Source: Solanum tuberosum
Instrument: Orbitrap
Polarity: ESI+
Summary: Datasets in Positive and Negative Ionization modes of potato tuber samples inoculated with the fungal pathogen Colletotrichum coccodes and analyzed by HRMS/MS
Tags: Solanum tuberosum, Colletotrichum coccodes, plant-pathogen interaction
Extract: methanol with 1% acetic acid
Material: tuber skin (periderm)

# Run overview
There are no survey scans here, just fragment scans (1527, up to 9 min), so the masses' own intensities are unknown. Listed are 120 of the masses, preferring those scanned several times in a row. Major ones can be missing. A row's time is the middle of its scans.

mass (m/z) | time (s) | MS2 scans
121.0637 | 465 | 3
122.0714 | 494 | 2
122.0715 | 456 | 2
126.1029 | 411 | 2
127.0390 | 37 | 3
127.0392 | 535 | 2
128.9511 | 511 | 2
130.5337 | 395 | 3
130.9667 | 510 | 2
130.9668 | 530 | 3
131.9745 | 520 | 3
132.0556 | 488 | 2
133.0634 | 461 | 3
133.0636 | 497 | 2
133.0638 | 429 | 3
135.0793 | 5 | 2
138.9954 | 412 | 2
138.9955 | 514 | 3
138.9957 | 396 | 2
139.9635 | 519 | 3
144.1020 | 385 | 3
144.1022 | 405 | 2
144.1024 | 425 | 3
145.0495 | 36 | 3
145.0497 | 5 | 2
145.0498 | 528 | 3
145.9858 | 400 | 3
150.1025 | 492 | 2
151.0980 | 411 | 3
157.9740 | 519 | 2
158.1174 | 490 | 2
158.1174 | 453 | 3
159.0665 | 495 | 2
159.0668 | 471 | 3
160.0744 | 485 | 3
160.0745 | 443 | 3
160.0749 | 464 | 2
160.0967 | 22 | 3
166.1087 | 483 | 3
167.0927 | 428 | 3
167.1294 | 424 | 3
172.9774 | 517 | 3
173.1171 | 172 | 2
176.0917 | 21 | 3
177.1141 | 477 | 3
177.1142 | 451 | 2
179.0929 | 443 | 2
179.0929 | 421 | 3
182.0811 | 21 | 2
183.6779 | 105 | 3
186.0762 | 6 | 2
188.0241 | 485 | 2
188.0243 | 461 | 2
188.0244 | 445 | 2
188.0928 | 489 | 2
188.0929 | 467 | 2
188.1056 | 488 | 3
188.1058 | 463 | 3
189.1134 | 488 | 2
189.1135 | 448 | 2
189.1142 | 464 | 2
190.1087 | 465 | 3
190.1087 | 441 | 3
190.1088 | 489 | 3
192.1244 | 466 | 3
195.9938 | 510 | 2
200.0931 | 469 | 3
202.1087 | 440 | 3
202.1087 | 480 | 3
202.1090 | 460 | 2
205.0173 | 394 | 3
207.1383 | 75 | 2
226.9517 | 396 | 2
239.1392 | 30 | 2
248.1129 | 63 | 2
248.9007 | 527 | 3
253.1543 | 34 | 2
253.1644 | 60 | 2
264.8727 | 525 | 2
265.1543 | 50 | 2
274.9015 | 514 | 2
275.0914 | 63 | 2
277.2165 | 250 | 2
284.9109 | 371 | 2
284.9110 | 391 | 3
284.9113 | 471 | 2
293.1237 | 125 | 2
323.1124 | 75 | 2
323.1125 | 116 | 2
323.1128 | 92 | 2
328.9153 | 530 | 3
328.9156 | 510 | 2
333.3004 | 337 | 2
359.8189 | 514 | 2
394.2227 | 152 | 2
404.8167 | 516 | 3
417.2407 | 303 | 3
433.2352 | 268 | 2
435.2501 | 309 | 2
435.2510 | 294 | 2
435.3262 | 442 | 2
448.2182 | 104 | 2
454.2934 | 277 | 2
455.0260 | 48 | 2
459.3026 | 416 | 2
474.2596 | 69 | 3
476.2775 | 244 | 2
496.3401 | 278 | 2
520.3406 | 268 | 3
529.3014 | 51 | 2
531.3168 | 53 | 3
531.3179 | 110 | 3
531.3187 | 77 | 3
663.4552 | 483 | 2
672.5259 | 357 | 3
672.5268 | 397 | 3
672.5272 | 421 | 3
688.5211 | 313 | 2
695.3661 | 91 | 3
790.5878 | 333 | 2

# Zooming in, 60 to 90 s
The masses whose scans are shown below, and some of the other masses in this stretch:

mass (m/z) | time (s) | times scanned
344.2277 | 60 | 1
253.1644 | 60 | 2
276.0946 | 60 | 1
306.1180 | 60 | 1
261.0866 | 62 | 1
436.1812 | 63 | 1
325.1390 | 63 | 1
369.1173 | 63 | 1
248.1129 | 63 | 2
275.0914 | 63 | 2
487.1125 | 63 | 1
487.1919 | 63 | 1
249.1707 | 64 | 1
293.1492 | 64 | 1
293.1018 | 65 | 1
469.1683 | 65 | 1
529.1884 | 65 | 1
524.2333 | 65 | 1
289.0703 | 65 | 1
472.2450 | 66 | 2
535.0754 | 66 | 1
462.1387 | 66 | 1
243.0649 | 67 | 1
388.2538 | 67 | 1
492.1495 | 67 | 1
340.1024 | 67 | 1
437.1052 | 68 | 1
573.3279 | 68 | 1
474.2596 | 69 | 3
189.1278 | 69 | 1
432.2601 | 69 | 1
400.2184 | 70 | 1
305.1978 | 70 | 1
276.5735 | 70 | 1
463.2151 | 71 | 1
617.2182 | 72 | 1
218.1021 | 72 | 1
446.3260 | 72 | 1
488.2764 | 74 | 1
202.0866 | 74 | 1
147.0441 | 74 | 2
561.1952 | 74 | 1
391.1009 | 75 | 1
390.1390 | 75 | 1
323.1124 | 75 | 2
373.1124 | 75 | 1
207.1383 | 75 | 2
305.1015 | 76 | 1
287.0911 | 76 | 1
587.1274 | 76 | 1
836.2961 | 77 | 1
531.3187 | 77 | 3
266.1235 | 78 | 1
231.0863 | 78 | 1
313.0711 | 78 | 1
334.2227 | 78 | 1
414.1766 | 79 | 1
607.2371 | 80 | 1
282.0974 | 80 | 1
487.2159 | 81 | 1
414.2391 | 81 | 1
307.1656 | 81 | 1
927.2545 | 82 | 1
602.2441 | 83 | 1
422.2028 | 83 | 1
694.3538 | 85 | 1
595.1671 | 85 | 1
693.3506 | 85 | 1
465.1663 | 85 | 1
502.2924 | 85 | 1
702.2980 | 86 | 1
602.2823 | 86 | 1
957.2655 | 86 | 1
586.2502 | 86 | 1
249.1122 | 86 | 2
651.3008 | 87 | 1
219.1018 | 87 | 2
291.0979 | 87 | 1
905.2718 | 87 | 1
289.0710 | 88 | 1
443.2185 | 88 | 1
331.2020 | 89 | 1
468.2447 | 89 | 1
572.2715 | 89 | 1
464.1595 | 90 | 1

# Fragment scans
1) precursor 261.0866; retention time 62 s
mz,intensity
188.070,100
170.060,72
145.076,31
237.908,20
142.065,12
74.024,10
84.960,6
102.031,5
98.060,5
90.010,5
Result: [M+H]+ of C13H12N2O4, probably O=C(O)C1Cc2c([nH]c3ccccc23)C(C(=O)O)N1. (p = 0.72).
Peak assignments:
  74.024 C2H4NO2+
  98.060 C5H8NO+
  142.065 C10H8N+
  145.076 C9H9N2+
  170.060 C11H8NO+ loss of C2H5NO3
  188.070 C11H10NO2+ loss of C2H3NO2
Structure candidates for C13H12N2O4 [M+H]+, most likely first:
  O=C(O)C1Cc2c([nH]c3ccccc23)C(C(=O)O)N1 (0.72)
  not listed (0.28)

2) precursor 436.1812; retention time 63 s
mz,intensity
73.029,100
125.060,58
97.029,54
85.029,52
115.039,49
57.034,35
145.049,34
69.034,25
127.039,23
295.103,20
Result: [M+NH4]+ of C18H26O11; a weak lead is guaiacol-GX, COc1ccccc1OC1OC(COC2OCC(O)C(O)C2O)C(O)C(O)C1O or something close to it. (p = 0.52). Class: Organooxygen compounds.
Peak assignments:
  57.034 C3H5O+
  69.034 C4H5O+
  73.029 C3H5O2+
  85.029 C4H5O2+
  97.029 C5H5O2+
  115.039 C5H7O3+
  125.060 C7H9O2+
  127.039 C6H7O3+
  145.049 C6H9O4+
  295.103 C11H19O9+
Structure candidates for C18H26O11 [M+NH4]+, most likely first:
  guaiacol-GX, COc1ccccc1OC1OC(COC2OCC(O)C(O)C2O)C(O)C(O)C1O (0.26)
  not listed (0.74)

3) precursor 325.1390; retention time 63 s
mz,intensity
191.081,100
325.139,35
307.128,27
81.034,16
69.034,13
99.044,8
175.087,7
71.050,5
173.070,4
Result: [M+H]+ of C15H20N2O6, probably Quinoxalinedione + 2Methyl +, Cc1cc2[nH]c(=O)c(=O)n(CC(O)C(O)C(O)CO)c2cc1C. (p = 0.84). Class: Diazanaphthalenes.
Peak assignments:
  69.034 C4H5O+
  71.050 C4H7O+
  81.034 C5H5O+
  99.044 C5H7O2+
  173.070 C10H9N2O+
  175.087 C10H11N2O+
  191.081 C10H11N2O2+ (piece *n1c(=O)c(=O)[nH]c2cc(C)c(C)cc21)
  307.128 C15H19N2O5+ loss of H2O
  325.139 precursor
Structure candidates for C15H20N2O6 [M+H]+, most likely first:
  Quinoxalinedione + 2Methyl +, Cc1cc2[nH]c(=O)c(=O)n(CC(O)C(O)C(O)CO)c2cc1C (0.84)
  not listed (0.16)

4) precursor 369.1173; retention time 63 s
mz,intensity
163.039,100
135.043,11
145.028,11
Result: C17H21O9+; most likely C17H20O9 as [M+H]+. No structure assigned. (p = 0.97).
Peak assignments:
  135.043 C8H7O2+
  145.028 C9H5O2+
  163.039 C9H7O3+

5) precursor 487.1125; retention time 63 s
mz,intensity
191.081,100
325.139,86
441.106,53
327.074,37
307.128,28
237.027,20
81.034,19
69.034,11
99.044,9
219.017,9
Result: Tentative formulas, best first: C18H23N4O10S+, score 0.16. Mass differences fit CH2O2 to 441.106. Small ions: 81.034 C5H5O+, 69.034 C4H5O+.

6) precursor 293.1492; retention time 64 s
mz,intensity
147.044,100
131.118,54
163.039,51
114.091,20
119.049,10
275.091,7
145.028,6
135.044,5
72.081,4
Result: C15H21N2O4+; most likely C15H20N2O4 as [M+H]+. No structure assigned. (p = 0.96). Class: Cinnamic acids and derivatives.
Peak assignments:
  72.081 C4H10N+
  114.091 C6H12NO+
  119.049 C8H7O+
  131.118 C6H15N2O+
  135.044 C8H7O2+
  145.028 C9H5O2+
  147.044 C9H7O2+
  163.039 C9H7O3+
Structure candidates for C15H20N2O4 [M+H]+, most likely first:
  N-(4-acetamidobutyl)-3-(3,4-dihydroxyphenyl)prop-2-enamide, CC(=O)NCCCCNC(=O)C=Cc1ccc(O)c(O)c1 (in silico) (0.18)
  not listed (0.82)

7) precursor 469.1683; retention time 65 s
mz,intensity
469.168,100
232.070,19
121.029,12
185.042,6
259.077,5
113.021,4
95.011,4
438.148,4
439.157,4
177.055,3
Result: [M+Na]+ of C20H30O11; a weak lead is COc1cc(C=CCO)cc(OC)c1OC(CO)COC1OC(CO)C(O)C(O)C1O or something close to it. (p = 0.66). Class: Organooxygen compounds.
Peak assignments:
  95.011 C3H4NaO2+
  113.021 C3H6NaO3+
  121.029 C7H5O2+
  177.055 C10H9O3+
  185.042 C6H10NaO5+
  232.070 C11H13NaO4+•
  438.148 C19H27NaO10+•
  439.157 C19H28NaO10+ loss of CH2O
  469.168 precursor

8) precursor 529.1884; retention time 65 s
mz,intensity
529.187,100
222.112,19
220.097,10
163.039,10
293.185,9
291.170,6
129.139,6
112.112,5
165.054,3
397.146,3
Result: The ion is C22H34NaO13+. Another ion of the same compound would help confirm this.

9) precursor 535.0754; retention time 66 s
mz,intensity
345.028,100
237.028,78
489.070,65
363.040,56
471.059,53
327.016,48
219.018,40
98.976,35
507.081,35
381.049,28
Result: Mass differences fit CO to 507.081, CH2O2 to 489.070, CH2O2 + H2O to 471.059.

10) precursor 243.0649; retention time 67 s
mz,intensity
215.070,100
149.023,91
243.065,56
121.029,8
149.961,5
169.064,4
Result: The ion is C14H11O4+. (p = 1.00).
Peak assignments:
  121.029 C7H5O2+
  149.023 C8H5O3+ loss of C6H6O
  169.064 C12H9O+ loss of C2H2O3
  215.070 C13H11O3+ loss of CO
  243.065 precursor

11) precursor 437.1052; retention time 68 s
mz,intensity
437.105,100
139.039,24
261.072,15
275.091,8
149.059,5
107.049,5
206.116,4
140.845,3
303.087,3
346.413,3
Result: C18H22NaO11+; most likely C18H22O11 as [M+Na]+. No structure assigned. Another ion of the same compound would help confirm this. (p = 0.86).
Peak assignments:
  107.049 C7H7O+
  139.039 C7H7O3+
  149.059 C9H9O2+
  261.072 C12H14NaO5+
  303.087 C16H15O6+
  437.105 precursor

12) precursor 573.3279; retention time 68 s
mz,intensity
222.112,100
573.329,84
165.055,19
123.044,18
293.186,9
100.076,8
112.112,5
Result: Level 3: related to the [M+H]+ ion of Kukoamine B, NCCCN(CCCCNCCCNC(=O)CCc1ccc(O)c(O)c1)C(=O)CCc1ccc(O)c(O)c1, with +C2H2O (+42.0106 Da). So [M+H]+ of C30H44N4O7. The scaffold is a hypothesis.
Peak assignments:
  100.076 C5H10NO+
  112.112 C7H14N+
  123.044 C7H7O2+
  165.055 C9H9O3+
  222.112 C12H16NO3+
  293.186 C16H25N2O3+
  573.329 precursor

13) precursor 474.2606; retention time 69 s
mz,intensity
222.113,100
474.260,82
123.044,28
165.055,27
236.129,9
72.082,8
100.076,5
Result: [M+H]+ of C25H35N3O6, probably Di-dihydrocaffeoyl spermidine, O=C(CCc1ccc(O)c(O)c1)NCCCCNCCCNC(=O)CCc1ccc(O)c(O)c1. (p = 0.82). Class: Phenols.
Peak assignments:
  72.082 C4H10N+
  100.076 C5H10NO+
  123.044 C7H7O2+ (piece *Cc1ccc(O)c(O)c1)
  165.055 C9H9O3+ (piece *C(=O)CCc1ccc(O)c(O)c1)
  222.113 C12H16NO3+ (piece *CCCNC(=O)CCc1ccc(O)c(O)c1)
  236.129 C13H18NO3+ (piece *CCCCNC(=O)CCc1ccc(O)c(O)c1)
  474.260 precursor
Structure candidates for C25H35N3O6 [M+H]+, most likely first:
  Di-dihydrocaffeoyl spermidine, O=C(CCc1ccc(O)c(O)c1)NCCCCNCCCNC(=O)CCc1ccc(O)c(O)c1 (0.82)
  NCCCCN(CCCNC(=O)CCc1ccc(O)c(O)c1)C(=O)CCc1ccc(O)c(O)c1 (0.06)
  NCCCNCCCCN(C(=O)CCc1ccc(O)c(O)c1)C(=O)CCc1ccc(O)c(O)c1 (0.03)
  NCCCN(CCCCNC(=O)CCc1ccc(O)c(O)c1)C(=O)CCc1ccc(O)c(O)c1 (0.03)
  not listed (0.06)

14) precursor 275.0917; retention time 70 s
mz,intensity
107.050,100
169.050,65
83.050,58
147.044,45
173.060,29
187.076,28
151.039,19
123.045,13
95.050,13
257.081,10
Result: The ion is C15H15O5+. (p = 0.99).
Peak assignments:
  83.050 C5H7O+
  95.050 C6H7O+
  107.050 C7H7O+
  123.045 C7H7O2+
  147.044 C9H7O2+
  151.039 C8H7O3+
  169.050 C8H9O4+
  173.060 C11H9O2+
  187.076 C12H11O2+ loss of C3H4O3
  257.081 C15H13O4+ loss of H2O

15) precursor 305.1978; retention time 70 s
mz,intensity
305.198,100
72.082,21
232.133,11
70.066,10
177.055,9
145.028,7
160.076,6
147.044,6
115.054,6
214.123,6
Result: Best ion formula, uncertain: C16H25N4O2+. (p = 0.69).
Peak assignments:
  70.066 C4H8N+
  72.082 C4H10N+
  115.054 C9H7+
  145.028 C9H5O2+
  147.044 C9H7O2+
  160.076 C10H10NO+
  214.123 C14H16NO+ loss of C2H9N3O
  232.133 C14H18NO2+ loss of C2H7N3
  305.198 precursor

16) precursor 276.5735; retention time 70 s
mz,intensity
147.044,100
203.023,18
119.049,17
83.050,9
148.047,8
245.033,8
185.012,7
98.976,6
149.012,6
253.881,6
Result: Unknown.

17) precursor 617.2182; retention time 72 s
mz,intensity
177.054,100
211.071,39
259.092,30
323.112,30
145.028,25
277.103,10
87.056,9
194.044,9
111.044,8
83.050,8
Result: C26H37N2O15+; most likely C26H36N2O15 as [M+H]+. No structure assigned. (p = 0.82).
Peak assignments:
  83.050 C5H7O+
  87.056 C3H7N2O+
  111.044 C6H7O2+
  145.028 C9H5O2+
  177.054 C10H9O3+
  194.044 C9H8NO4+
  211.071 C9H11N2O4+
  259.092 C10H15N2O6+
  323.112 C16H19O7+

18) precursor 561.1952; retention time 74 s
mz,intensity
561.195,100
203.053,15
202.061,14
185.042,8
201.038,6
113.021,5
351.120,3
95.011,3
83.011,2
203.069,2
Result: [M+Na]+ of C26H34O12; a weak lead is COc1cc(C(OC2OC(CO)C(O)C(O)C2O)C(CO)Oc2ccc(C=CCO)cc2OC)ccc1O or something close to it. (p = 0.52).
Peak assignments:
  83.011 C2H4NaO2+
  95.011 C3H4NaO2+
  113.021 C3H6NaO3+
  185.042 C6H10NaO5+
  201.038 C6H10NaO6+
  202.061 C10H11NaO3+•
  203.053 C6H12NaO6+
  351.120 C19H20NaO5+
  561.195 precursor
Structure candidates for C26H34O12 [M+Na]+, most likely first:
  COc1cc(C(OC2OC(CO)C(O)C(O)C2O)C(CO)Oc2ccc(C=CCO)cc2OC)ccc1O (0.23)
  COc1ccc(C(OC2OC(CO)C(O)C(O)C2O)C(CO)Oc2ccc(C=CCO)cc2OC)cc1O (0.10)
  Citrusin A, COc1cc(C=CCO)ccc1OC(CO)C(O)c1ccc(OC2OC(CO)C(O)C(O)C2O)c(OC)c1 (0.06)
  COc1cc(C(O)C(COC2OC(CO)C(O)C(O)C2O)Oc2ccc(C=CCO)cc2OC)ccc1O (0.05)
  not listed (0.56)

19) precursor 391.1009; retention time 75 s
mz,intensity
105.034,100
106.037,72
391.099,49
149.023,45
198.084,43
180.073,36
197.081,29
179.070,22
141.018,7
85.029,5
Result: Tentatively 3-O-Feruloylquinic acid, COc1cc(C=CC(=O)OC2CC(O)(C(=O)O)CC(O)C2O)ccc1O (C17H20O9, [M+Na]+). This scan alone may not settle the call. (p = 0.64).
Peak assignments:
  85.029 C4H5O2+
  105.034 C7H5O+
  141.018 C6H5O4+
  149.023 C8H5O3+
  179.070 C10H11O3+
  197.081 C10H13O4+
  391.099 precursor
Structure candidates for C17H20O9 [M+Na]+, most likely first:
  3-O-Feruloylquinic acid, COc1cc(C=CC(=O)OC2CC(O)(C(=O)O)CC(O)C2O)ccc1O (0.64)
  4-Feruloylquinic acid, COc1cc(C=CC(=O)OC2C(O)CC(O)(C(=O)O)CC2O)ccc1O (0.10)
  COc1ccc(C=CC(=O)OC2C(O)CC(O)(C(=O)O)CC2O)cc1O (0.03)
  not listed (0.23)

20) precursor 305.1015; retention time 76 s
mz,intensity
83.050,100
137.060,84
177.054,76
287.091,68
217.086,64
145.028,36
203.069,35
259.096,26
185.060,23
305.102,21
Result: The ion is C16H17O6+. (p = 0.97).
Peak assignments:
  83.050 C5H7O+
  137.060 C8H9O2+
  145.028 C9H5O2+
  177.054 C10H9O3+
  185.060 C12H9O2+
  203.069 C12H11O3+
  217.086 C13H13O3+ loss of C3H4O3
  259.096 C15H15O4+ loss of CH2O2
  287.091 C16H15O5+ loss of H2O
  305.102 precursor

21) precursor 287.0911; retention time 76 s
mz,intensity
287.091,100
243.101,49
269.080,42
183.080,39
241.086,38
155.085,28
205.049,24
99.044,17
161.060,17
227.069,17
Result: Best ion formula, uncertain: C16H15O5+. (p = 0.54).
Peak assignments:
  99.044 C5H7O2+
  155.085 C12H11+
  161.060 C10H9O2+
  183.080 C13H11O+
  205.049 C11H9O4+ loss of C5H6O
  241.086 C15H13O3+ loss of CH2O2
  243.101 C15H15O3+ loss of CO2
  269.080 C16H13O4+ loss of H2O
  287.091 precursor

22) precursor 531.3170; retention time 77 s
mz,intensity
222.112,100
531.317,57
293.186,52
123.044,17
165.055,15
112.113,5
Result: [M+H]+ of C28H42N4O6, probably Kukoamine A, O=C(CCc1ccc(O)c(O)c1)NCCCNCCCCNCCCNC(=O)CCc1ccc(O)c(O)c1. (p = 0.82). Class: Phenols.
Peak assignments:
  112.113 C7H14N+
  123.044 C7H7O2+ (piece *Cc1ccc(O)c(O)c1)
  165.055 C9H9O3+ (piece *C(=O)CCc1ccc(O)c(O)c1)
  222.112 C12H16NO3+ (piece *CCCNC(=O)CCc1ccc(O)c(O)c1)
  293.186 C16H25N2O3+ (piece *CCCCNCCCNC(=O)CCc1ccc(O)c(O)c1)
  531.317 precursor
Structure candidates for C28H42N4O6 [M+H]+, most likely first:
  Kukoamine A, O=C(CCc1ccc(O)c(O)c1)NCCCNCCCCNCCCNC(=O)CCc1ccc(O)c(O)c1 (0.82)
  Kukoamine B, NCCCN(CCCCNCCCNC(=O)CCc1ccc(O)c(O)c1)C(=O)CCc1ccc(O)c(O)c1 (0.14)
  not listed (0.04)

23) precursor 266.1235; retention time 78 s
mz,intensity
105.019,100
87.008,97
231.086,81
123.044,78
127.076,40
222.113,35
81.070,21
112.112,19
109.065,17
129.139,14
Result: C10H20NO7+; most likely C10H16O7 as [M+NH4]+. No structure assigned. (p = 0.86).
Peak assignments:
  81.070 C6H9+
  87.008 C3H3O3+
  105.019 C3H5O4+
  109.065 C7H9O+
  123.044 C7H7O2+
  127.076 C7H11O2+
  231.086 C10H15O6+ loss of H2O + NH3

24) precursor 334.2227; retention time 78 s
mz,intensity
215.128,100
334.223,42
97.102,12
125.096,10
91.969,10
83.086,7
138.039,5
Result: Tentative formulas, best first: C16H32NO6+, score 0.68. If C16H32NO6+: assigned product ions: 215.128 C11H19O4+, 125.096 C8H13O+, 97.102 C7H13+, 83.086 C6H11+.

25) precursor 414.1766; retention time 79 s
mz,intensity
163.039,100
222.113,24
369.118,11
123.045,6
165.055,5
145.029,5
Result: Tentative formulas, best first: C19H28NO9+, score 0.62; C20H32NO4S2+, score 0.20. If C19H28NO9+: peaks explained: 369.118 C17H21O9+, 222.113 C12H16NO3+, 165.055 C9H9O3+, 163.039 C9H7O3+, 145.029 C9H5O2+, 123.045 C7H7O2+. Mass differences fit C2H7N to 369.118.

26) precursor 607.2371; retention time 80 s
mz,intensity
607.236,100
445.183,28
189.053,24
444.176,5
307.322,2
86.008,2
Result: [M+Na]+ of C28H40O13; a weak lead is COc1cc(CC(CO)C(CO)Cc2cc(OC)c(OC3OC(CO)C(O)C(O)C3O)c(OC)c2)cc(OC)c1O or something close to it. (p = 0.51). Class: Lignan glycosides.
Peak assignments:
  189.053 C9H10NaO3+
  444.176 C22H29NaO8+•
  445.183 C22H30NaO8+
  607.236 precursor
Structure candidates for C28H40O13 [M+Na]+, most likely first:
  COc1cc(CC(CO)C(CO)Cc2cc(OC)c(OC3OC(CO)C(O)C(O)C3O)c(OC)c2)cc(OC)c1O (0.41)
  COc1cc(CC(CO)C(COC2OC(CO)C(O)C(O)C2O)Cc2cc(OC)c(O)c(OC)c2)cc(OC)c1O (0.18)
  COCC(Cc1cc(OC)c(O)c(OC)c1)C(COC1OC(CO)C(O)C(O)C1O)Cc1cc(O)c(O)c(OC)c1 (0.03)
  not listed (0.38)

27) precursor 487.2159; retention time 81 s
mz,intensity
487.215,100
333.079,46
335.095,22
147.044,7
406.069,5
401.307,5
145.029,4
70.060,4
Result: [M+Na]+ of C21H36O11; a weak lead is C=CC(C)(CCC=C(C)CO)OC1OC(COC2OCC(O)C(O)C2O)C(O)C(O)C1O or something close to it. (p = 0.51).
Peak assignments:
  145.029 C9H5O2+
  147.044 C9H7O2+
  333.079 C11H18NaO10+
  335.095 C11H20NaO10+
  487.215 precursor
Structure candidates for C21H36O11 [M+Na]+, most likely first:
  C=CC(C)(CCC=C(C)CO)OC1OC(COC2OCC(O)C(O)C2O)C(O)C(O)C1O (0.17)
  not listed (0.83)

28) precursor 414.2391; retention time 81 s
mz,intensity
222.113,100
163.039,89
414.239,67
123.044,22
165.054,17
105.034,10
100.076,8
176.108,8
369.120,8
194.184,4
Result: C23H32N3O4+; most likely C23H31N3O4 as [M+H]+. No structure assigned. (p = 0.89). Class: Benzene and substituted derivatives.
Peak assignments:
  100.076 C5H10NO+
  105.034 C7H5O+
  123.044 C7H7O2+
  163.039 C9H7O3+
  165.054 C9H9O3+
  176.108 C11H14NO+
  222.113 C12H16NO3+
  414.239 precursor
Structure candidates for C23H31N3O4 [M+H]+, most likely first:
  O=C(CCc1ccc(O)c(O)c1)NCCCNCCCCNC(=O)c1ccccc1 (in silico) (0.20)
  not listed (0.80)

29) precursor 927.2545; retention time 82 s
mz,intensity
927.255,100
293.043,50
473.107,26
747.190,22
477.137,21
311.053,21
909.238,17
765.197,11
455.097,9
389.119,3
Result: C42H48NaO22+; most likely C42H48O22 as [M+Na]+. No structure assigned. (p = 0.84).
Peak assignments:
  293.043 C15H10NaO5+
  311.053 C15H12NaO6+
  747.190 C36H36NaO16+
  765.197 C36H38NaO17+
  909.238 C42H46NaO21+ loss of H2O
  927.255 precursor

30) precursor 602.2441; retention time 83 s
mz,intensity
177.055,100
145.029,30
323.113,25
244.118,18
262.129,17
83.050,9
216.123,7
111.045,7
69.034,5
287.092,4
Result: C27H40NO14+; most likely C27H39NO14 as [M+H]+. No structure assigned. (p = 0.83).
Peak assignments:
  69.034 C4H5O+
  83.050 C5H7O+
  111.045 C6H7O2+
  145.029 C9H5O2+
  177.055 C10H9O3+
  216.123 C10H18NO4+
  244.118 C11H18NO5+
  262.129 C11H20NO6+
  287.092 C16H15O5+
  323.113 C16H19O7+

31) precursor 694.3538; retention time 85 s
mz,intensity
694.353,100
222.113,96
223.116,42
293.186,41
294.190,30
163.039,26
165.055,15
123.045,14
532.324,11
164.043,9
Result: [M+H]+ of C37H48N4O9, probably O=C(C=Cc1ccc(O)c(O)c1)NCCCN(CCCCNCCCNC(=O)CCc1ccc(O)c(O)c1)C(=O)CCc1ccc(O)c(O)c1. (p = 0.72) Class: Phenols. What was isolated is the M+1 isotope of that ion.

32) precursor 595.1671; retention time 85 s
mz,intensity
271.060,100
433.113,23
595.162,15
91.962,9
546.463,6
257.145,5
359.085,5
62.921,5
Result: The ion is C27H31O15+. (p = 0.92). Class: Flavonoids.
Peak assignments:
  271.060 C15H11O5+
  359.085 C11H19O13+
  433.113 C21H21O10+
  595.162 precursor

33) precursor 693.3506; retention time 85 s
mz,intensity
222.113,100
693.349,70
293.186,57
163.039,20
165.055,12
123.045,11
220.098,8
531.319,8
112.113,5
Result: [M+H]+ of C37H48N4O9, probably O=C(C=Cc1ccc(O)c(O)c1)NCCCN(CCCCNCCCNC(=O)CCc1ccc(O)c(O)c1)C(=O)CCc1ccc(O)c(O)c1. (p = 0.76). Class: Phenols.
Peak assignments:
  112.113 C7H14N+
  123.045 C7H7O2+ (piece *Cc1ccc(O)c(O)c1)
  163.039 C9H7O3+ caffeoyl acylium
  165.055 C9H9O3+
  220.098 C12H14NO3+
  222.113 C12H16NO3+
  293.186 C16H25N2O3+ (piece *CCCCNCCCNC(=O)CCc1ccc(O)c(O)c1)
  531.319 C28H43N4O6+
  693.349 precursor
Structure candidates for C37H48N4O9 [M+H]+, most likely first:
  O=C(C=Cc1ccc(O)c(O)c1)NCCCN(CCCCNCCCNC(=O)CCc1ccc(O)c(O)c1)C(=O)CCc1ccc(O)c(O)c1 (0.76)
  not listed (0.24)

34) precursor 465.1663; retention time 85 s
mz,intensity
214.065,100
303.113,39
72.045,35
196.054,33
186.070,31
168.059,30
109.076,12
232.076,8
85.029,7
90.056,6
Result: Mass differences fit C6H10O5 to 303.113. Small ions: 109.076 C6H9N2+, 90.056 C3H8NO2+, 85.029 C4H5O2+, 72.045 C3H6NO+.

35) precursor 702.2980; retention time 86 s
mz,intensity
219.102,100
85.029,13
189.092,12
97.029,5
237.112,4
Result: [M+NH4]+ of C32H44O16; a weak lead is COc1cc(C2c3cc(O)c(OC)cc3CC(CO)C2COC2OC(CO)C(O)C(O)C2OC2OC(CO)C(O)C(O)C2O)ccc1O or something close to it. (p = 0.53).
Peak assignments:
  85.029 C4H5O2+
  97.029 C5H5O2+
  189.092 C12H13O2+
  219.102 C13H15O3+
  237.112 C13H17O4+
Structure candidates for C32H44O16 [M+NH4]+, most likely first:
  COc1cc(C2c3cc(O)c(OC)cc3CC(CO)C2COC2OC(CO)C(O)C(O)C2OC2OC(CO)C(O)C(O)C2O)ccc1O (0.13)
  Clemastanin B, COc1cc(CC2COC(c3ccc(OC4OC(CO)C(O)C(O)C4O)c(OC)c3)C2CO)ccc1OC1OC(CO)C(O)C(O)C1O (0.08)
  not listed (0.79)

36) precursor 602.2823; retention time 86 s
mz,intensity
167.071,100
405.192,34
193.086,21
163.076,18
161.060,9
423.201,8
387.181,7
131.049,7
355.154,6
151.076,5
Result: [M+NH4]+ of C28H40O13; a weak lead is COc1cc(CC(CO)C(COC2OC(CO)C(O)C(O)C2O)Cc2cc(OC)c(O)c(OC)c2)cc(OC)c1O or something close to it. (p = 0.51). Class: Lignan glycosides.
Peak assignments:
  131.049 C9H7O+
  151.076 C9H11O2+
  161.060 C10H9O2+
  163.076 C10H11O2+
  167.071 C9H11O3+
  193.086 C11H13O3+
  405.192 C22H29O7+
  423.201 C22H31O8+
Structure candidates for C28H40O13 [M+NH4]+, most likely first:
  COc1cc(CC(CO)C(COC2OC(CO)C(O)C(O)C2O)Cc2cc(OC)c(O)c(OC)c2)cc(OC)c1O (0.23)
  COCC(Cc1cc(OC)c(O)c(OC)c1)C(COC1OC(CO)C(O)C(O)C1O)Cc1cc(O)c(O)c(OC)c1 (0.04)
  COc1cc(CC(CO)C(CO)Cc2cc(OC)c(OC3OC(CO)C(O)C(O)C3O)c(OC)c2)cc(OC)c1O (0.03)
  not listed (0.70)

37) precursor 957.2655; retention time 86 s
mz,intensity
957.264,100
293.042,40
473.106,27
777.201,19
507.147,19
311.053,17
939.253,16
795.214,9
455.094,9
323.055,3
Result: Mass differences fit H2O to 939.253, C6H10O5 to 795.214, C6H12O6 to 777.201.

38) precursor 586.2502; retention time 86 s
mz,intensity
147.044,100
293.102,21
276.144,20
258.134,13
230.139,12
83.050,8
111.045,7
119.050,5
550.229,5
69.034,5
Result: C27H40NO13+; most likely C27H39NO13 as [M+H]+. No structure assigned. (p = 0.96).
Peak assignments:
  69.034 C4H5O+
  83.050 C5H7O+
  111.045 C6H7O2+
  119.050 C8H7O+
  147.044 C9H7O2+
  230.139 C11H20NO4+
  258.134 C12H20NO5+
  276.144 C12H22NO6+
  293.102 C15H17O6+
  550.229 C27H36NO11+ loss of 2 H2O

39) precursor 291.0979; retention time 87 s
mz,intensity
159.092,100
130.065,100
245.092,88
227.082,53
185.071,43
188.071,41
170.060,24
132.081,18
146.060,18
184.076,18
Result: Tentatively Malonyltryptophan, O=C(O)CC(=O)NC(Cc1c[nH]c2ccccc12)C(=O)O (C14H14N2O5, [M+H]+). (p = 0.68).
Peak assignments:
  130.065 C9H8N+
  132.081 C9H10N+
  146.060 C9H8NO+
  159.092 C10H11N2+
  170.060 C11H8NO+
  184.076 C12H10NO+
  185.071 C11H9N2O+
  188.071 C11H10NO2+
  227.082 C13H11N2O2+ loss of CH2O2 + H2O
  245.092 C13H13N2O3+ loss of CH2O2
Structure candidates for C14H14N2O5 [M+H]+, most likely first:
  Malonyltryptophan, O=C(O)CC(=O)NC(Cc1c[nH]c2ccccc12)C(=O)O (0.68)
  not listed (0.32)

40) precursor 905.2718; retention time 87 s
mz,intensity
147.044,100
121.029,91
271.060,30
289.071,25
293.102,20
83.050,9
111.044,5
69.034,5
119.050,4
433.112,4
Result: C42H49O22+; most likely C42H48O22 as [M+H]+. No structure assigned. (p = 0.94).
Peak assignments:
  69.034 C4H5O+
  83.050 C5H7O+
  111.044 C6H7O2+
  119.050 C8H7O+
  121.029 C7H5O2+
  147.044 C9H7O2+
  271.060 C15H11O5+
  289.071 C15H13O6+
  293.102 C15H17O6+
  433.112 C21H21O10+

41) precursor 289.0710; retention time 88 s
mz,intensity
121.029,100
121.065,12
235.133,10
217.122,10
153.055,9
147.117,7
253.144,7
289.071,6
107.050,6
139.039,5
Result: C15H13O6+; most likely C15H12O6 as [M+H]+. No structure assigned. (p = 0.86).
Peak assignments:
  107.050 C7H7O+
  121.029 C7H5O2+
  121.065 C8H9O+
  139.039 C7H7O3+
  153.055 C8H9O3+
  289.071 precursor

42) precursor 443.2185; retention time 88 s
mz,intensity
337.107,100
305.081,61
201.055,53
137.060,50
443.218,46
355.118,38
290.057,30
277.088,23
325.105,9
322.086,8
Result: Best ion formula, uncertain: C24H31N2O6+.

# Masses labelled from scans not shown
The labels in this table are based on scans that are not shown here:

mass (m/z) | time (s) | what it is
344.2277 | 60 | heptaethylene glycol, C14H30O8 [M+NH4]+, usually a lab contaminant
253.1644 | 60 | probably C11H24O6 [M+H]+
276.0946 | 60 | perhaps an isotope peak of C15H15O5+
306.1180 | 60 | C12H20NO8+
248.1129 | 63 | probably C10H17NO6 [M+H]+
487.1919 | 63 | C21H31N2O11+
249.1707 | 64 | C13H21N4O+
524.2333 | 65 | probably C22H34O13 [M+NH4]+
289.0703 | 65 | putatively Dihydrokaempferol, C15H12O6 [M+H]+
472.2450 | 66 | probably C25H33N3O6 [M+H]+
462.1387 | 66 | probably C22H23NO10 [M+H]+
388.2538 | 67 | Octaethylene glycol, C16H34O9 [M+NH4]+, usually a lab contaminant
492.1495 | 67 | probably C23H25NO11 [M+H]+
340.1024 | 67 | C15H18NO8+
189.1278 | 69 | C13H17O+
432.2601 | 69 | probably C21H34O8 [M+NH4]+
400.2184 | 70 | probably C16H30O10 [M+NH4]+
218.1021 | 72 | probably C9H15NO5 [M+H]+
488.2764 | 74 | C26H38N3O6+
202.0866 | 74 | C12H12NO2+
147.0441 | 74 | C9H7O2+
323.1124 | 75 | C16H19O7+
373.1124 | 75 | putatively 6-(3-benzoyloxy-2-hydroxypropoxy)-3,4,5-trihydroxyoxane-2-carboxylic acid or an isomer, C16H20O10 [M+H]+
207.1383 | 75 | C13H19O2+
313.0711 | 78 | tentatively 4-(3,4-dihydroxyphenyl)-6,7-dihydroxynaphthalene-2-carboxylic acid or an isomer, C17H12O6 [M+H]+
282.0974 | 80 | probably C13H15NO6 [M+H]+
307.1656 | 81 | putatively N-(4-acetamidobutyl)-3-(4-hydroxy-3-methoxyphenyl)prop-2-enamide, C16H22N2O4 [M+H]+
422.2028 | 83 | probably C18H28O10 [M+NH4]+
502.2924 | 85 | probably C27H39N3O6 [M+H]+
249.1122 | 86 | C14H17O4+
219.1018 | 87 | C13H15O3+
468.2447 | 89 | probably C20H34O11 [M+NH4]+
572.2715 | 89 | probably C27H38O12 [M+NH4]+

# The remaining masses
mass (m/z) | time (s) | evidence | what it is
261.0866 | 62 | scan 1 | likely O=C(O)C1Cc2c([nH]c3ccccc23)C(C(=O)O)N1, C13H12N2O4 [M+H]+
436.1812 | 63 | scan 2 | tentatively guaiacol-GX or an isomer, C18H26O11 [M+NH4]+
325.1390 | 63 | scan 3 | likely Quinoxalinedione + 2Methyl +, C15H20N2O6 [M+H]+
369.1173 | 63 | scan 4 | probably C17H20O9 [M+H]+
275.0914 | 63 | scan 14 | C15H15O5+
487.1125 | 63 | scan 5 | not assigned
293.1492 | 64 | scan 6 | probably C15H20N2O4 [M+H]+
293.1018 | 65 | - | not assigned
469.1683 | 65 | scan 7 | tentatively COc1cc(C=CCO)cc(OC)c1OC(CO)COC1OC(CO)C(O)C(O)C1O or an isomer, C20H30O11 [M+Na]+
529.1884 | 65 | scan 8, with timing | probably [M+Na]+ of the molecule that gives 524.2333 (C22H34O13)
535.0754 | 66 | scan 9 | not assigned
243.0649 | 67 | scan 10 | C14H11O4+
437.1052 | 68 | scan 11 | probably C18H22O11 [M+Na]+
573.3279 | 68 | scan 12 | probably C30H44N4O7 [M+H]+
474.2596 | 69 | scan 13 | likely Di-dihydrocaffeoyl spermidine, C25H35N3O6 [M+H]+
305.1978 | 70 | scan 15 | tentatively C16H25N4O2+
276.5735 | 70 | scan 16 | not assigned
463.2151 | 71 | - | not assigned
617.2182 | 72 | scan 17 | probably C26H36N2O15 [M+H]+
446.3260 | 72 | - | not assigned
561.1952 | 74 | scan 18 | tentatively COc1cc(C(OC2OC(CO)C(O)C(O)C2O)C(CO)Oc2ccc(C=CCO)cc2OC)ccc1O or an isomer, C26H34O12 [M+Na]+
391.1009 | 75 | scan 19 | tentatively 3-O-Feruloylquinic acid, C17H20O9 [M+Na]+
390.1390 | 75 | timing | probably [M+NH4]+ of the molecule that gives 373.1124 (C16H20O10)
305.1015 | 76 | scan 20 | C16H17O6+
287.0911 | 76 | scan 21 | tentatively C16H15O5+
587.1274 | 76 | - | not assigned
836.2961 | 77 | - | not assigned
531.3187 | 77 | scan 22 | likely Kukoamine A, C28H42N4O6 [M+H]+
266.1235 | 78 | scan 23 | probably C10H16O7 [M+NH4]+
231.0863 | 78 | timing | probably [M+H-H2O]+ of the molecule that gives 266.1235 (C10H16O7)
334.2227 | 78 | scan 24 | not assigned
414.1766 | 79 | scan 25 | not assigned
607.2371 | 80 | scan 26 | tentatively COc1cc(CC(CO)C(CO)Cc2cc(OC)c(OC3OC(CO)C(O)C(O)C3O)c(OC)c2)cc(OC)c1O or an isomer, C28H40O13 [M+Na]+
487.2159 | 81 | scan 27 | tentatively C=CC(C)(CCC=C(C)CO)OC1OC(COC2OCC(O)C(O)C2O)C(O)C(O)C1O or an isomer, C21H36O11 [M+Na]+
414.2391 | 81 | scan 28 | probably C23H31N3O4 [M+H]+
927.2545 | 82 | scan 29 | probably C42H48O22 [M+Na]+
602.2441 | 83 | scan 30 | probably C27H39NO14 [M+H]+
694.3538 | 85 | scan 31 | perhaps an isotope peak of C37H49N4O9+
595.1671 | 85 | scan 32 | C27H31O15+
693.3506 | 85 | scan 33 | likely O=C(C=Cc1ccc(O)c(O)c1)NCCCN(CCCCNCCCNC(=O)CCc1ccc(O)c(O)c1)C(=O)CCc1ccc(O)c(O)c1, C37H48N4O9 [M+H]+
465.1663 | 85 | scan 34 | not assigned
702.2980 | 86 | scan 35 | tentatively COc1cc(C2c3cc(O)c(OC)cc3CC(CO)C2COC2OC(CO)C(O)C(O)C2OC2OC(CO)C(O)C(O)C2O)ccc1O or an isomer, C32H44O16 [M+NH4]+
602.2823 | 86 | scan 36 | tentatively COc1cc(CC(CO)C(COC2OC(CO)C(O)C(O)C2O)Cc2cc(OC)c(O)c(OC)c2)cc(OC)c1O or an isomer, C28H40O13 [M+NH4]+
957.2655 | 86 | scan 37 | not assigned
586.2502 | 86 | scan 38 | probably C27H39NO13 [M+H]+
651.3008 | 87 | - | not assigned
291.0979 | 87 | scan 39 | tentatively Malonyltryptophan, C14H14N2O5 [M+H]+
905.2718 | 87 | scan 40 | probably C42H48O22 [M+H]+
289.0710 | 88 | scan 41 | probably C15H12O6 [M+H]+
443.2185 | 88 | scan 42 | tentatively C24H31N2O6+
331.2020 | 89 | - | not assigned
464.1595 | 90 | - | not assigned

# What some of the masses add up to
- At 65 s, 2 masses probably come from one molecule, C22H34O13: 524.2333 [M+NH4]+ and 529.1884 [M+Na]+.
- At 75 s, 2 masses probably come from one molecule, putatively 6-(3-benzoyloxy-2-hydroxypropoxy)-3,4,5-trihydroxyoxane-2-carboxylic acid or an isomer (C16H20O10): 373.1124 [M+H]+ and 390.1390 [M+NH4]+.
- At 78 s, 2 masses probably come from one molecule, C10H16O7: 266.1235 [M+NH4]+ and 231.0863 [M+H-H2O]+.